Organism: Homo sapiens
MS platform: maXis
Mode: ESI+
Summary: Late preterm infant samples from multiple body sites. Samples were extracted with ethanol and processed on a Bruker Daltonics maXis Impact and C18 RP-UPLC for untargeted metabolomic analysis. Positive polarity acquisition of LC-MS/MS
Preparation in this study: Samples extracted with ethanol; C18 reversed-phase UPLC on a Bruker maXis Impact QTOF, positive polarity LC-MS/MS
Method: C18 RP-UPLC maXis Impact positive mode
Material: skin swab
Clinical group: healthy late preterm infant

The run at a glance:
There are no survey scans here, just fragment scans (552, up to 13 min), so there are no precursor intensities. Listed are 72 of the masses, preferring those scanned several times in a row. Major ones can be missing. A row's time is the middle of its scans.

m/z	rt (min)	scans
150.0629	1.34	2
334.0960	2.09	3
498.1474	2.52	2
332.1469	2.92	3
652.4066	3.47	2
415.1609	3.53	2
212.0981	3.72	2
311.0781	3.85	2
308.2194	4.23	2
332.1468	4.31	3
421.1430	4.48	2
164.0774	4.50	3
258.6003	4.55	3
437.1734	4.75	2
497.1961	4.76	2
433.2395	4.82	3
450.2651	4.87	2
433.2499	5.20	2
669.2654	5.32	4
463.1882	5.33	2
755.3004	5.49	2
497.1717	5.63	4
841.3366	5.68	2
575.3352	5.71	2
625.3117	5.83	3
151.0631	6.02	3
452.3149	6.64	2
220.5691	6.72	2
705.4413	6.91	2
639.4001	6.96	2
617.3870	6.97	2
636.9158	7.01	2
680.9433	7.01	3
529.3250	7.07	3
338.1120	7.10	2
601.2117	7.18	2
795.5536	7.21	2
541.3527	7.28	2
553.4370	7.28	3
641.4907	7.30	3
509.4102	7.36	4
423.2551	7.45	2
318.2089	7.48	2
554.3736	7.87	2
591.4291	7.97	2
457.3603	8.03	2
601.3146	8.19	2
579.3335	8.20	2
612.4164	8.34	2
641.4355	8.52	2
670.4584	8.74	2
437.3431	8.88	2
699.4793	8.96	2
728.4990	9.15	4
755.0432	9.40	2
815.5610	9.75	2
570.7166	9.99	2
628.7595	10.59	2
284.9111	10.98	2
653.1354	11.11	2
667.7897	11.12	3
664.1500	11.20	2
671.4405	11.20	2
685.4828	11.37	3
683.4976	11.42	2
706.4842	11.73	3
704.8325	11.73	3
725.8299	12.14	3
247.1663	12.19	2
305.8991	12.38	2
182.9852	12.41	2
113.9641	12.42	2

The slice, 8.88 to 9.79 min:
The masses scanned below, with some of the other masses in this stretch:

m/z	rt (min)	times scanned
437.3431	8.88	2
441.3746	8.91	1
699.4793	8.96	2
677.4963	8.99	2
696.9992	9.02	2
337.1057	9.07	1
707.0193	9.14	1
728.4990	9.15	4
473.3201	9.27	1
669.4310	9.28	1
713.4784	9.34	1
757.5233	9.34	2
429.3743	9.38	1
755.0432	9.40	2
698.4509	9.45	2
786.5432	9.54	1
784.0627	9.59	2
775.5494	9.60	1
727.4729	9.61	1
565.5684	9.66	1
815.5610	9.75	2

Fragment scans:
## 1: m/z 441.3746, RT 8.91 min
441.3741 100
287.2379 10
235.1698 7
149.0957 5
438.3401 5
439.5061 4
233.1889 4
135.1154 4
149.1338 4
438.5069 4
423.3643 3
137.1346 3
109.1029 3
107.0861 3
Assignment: [M+H]+ of C30H48O2; best candidate, uncertain: 11-oxo-alpha-amyrin, CC1CCC2(C)CCC3(C)C(=CC(=O)C4C5(C)CCC(O)C(C)(C)C5CCC43C)C2C1C. Class: Prenol lipids.
Ranked candidates for C30H48O2 [M+H]+: 11-oxo-alpha-amyrin, CC1CCC2(C)CCC3(C)C(=CC(=O)C4C5(C)CCC(O)C(C)(C)C5CCC43C)C2C1C: 68%; 11-oxo-beta-amyrin, CC1(C)CCC2(C)CCC3(C)C(=CC(=O)C4C5(C)CCC(O)C(C)(C)C5CCC43C)C2C1: 16%; not listed: 16%
Annotated peaks: 441.3741: C30H49O2+ (precursor); 423.3643: C30H47O+ loss of H2O; 287.2379: C20H31O+; 235.1698: C15H23O2+; 233.1889: C16H25O+; 149.1338: C11H17+; 149.0957: C10H13O+; 137.1346: C10H17+; 135.1154: C10H15+; 109.1029: C8H13+; 107.0861: C8H11+

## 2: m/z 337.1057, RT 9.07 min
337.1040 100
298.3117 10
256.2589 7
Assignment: Ion formula probably C18H18NaO5+. This scan alone may not settle the call.

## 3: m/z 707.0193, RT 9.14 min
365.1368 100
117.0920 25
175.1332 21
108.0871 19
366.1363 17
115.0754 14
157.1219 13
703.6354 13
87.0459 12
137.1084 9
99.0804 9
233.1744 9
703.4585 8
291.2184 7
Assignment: Low-mass fragments fit 137.1084 C8H13N2+, 87.0459 C4H7O2+.

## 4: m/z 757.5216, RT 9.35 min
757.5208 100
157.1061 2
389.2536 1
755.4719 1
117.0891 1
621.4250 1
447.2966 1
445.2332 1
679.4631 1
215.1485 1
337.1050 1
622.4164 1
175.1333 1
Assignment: Ion formula probably C42H75N2NaO6P+. This ion alone may not settle the call.

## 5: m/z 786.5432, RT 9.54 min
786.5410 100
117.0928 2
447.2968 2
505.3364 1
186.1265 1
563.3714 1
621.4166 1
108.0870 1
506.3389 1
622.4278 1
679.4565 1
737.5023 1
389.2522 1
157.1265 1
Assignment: Ion formula probably C44H78NNaO7P+. This ion alone may not settle the call.

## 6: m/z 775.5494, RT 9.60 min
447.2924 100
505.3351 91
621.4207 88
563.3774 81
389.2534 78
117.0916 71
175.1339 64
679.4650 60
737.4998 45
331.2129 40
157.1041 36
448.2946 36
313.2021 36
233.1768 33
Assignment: Unassigned.

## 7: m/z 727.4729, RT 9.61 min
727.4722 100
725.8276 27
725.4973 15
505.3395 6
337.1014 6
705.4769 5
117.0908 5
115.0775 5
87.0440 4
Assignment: Low-mass fragments fit 115.0775 C6H11O2+, 87.0440 C4H7O2+.

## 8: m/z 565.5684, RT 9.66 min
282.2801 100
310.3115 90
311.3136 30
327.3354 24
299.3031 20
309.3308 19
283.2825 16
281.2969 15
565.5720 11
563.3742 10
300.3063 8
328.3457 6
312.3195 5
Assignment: Likely N-[2-(hexadecanoylamino)ethyl]octadecanamide, CCCCCCCCCCCCCCCCCC(=O)NCCNC(=O)CCCCCCCCCCCCCCC or a close isomer (C36H72N2O2, [M+H]+). Class: Fatty Acyls.
Annotated peaks: 565.5720: C36H73N2O2+ (precursor); 327.3354: C20H43N2O+; 310.3115: C20H40NO+; 299.3031: C18H39N2O+; 282.2801: C18H36NO+; 281.2969: C18H37N2+

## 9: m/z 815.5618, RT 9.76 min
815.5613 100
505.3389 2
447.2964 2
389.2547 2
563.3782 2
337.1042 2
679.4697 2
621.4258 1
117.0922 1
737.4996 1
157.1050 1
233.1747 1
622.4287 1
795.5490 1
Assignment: Ion formula probably C46H81NaO8P+. This ion alone may not settle the call.
Annotated peaks: 815.5613: C46H81NaO8P+ (precursor); 505.3389: C28H51NaO4P+; 233.1747: C12H25O4+; 117.0922: C6H13O2+

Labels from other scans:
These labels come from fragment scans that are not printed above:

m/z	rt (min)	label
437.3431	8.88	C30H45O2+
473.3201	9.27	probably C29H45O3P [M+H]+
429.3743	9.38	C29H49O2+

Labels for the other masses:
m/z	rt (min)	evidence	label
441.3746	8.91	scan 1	tentatively 11-oxo-alpha-amyrin, C30H48O2 [M+H]+
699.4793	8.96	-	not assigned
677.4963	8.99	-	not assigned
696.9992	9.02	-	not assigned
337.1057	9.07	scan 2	tentatively C18H18NaO5+
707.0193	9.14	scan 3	not assigned
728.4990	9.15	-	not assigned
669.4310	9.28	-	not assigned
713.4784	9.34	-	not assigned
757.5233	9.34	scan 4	tentatively C42H75N2NaO6P+
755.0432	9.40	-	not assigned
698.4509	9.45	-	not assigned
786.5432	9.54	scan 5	tentatively C44H78NNaO7P+
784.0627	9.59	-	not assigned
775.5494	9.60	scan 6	not assigned
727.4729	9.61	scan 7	not assigned
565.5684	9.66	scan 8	likely N-[2-(hexadecanoylamino)ethyl]octadecanamide or an isomer, C36H72N2O2 [M+H]+, usually a lab contaminant
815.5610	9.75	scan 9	tentatively C46H81NaO8P+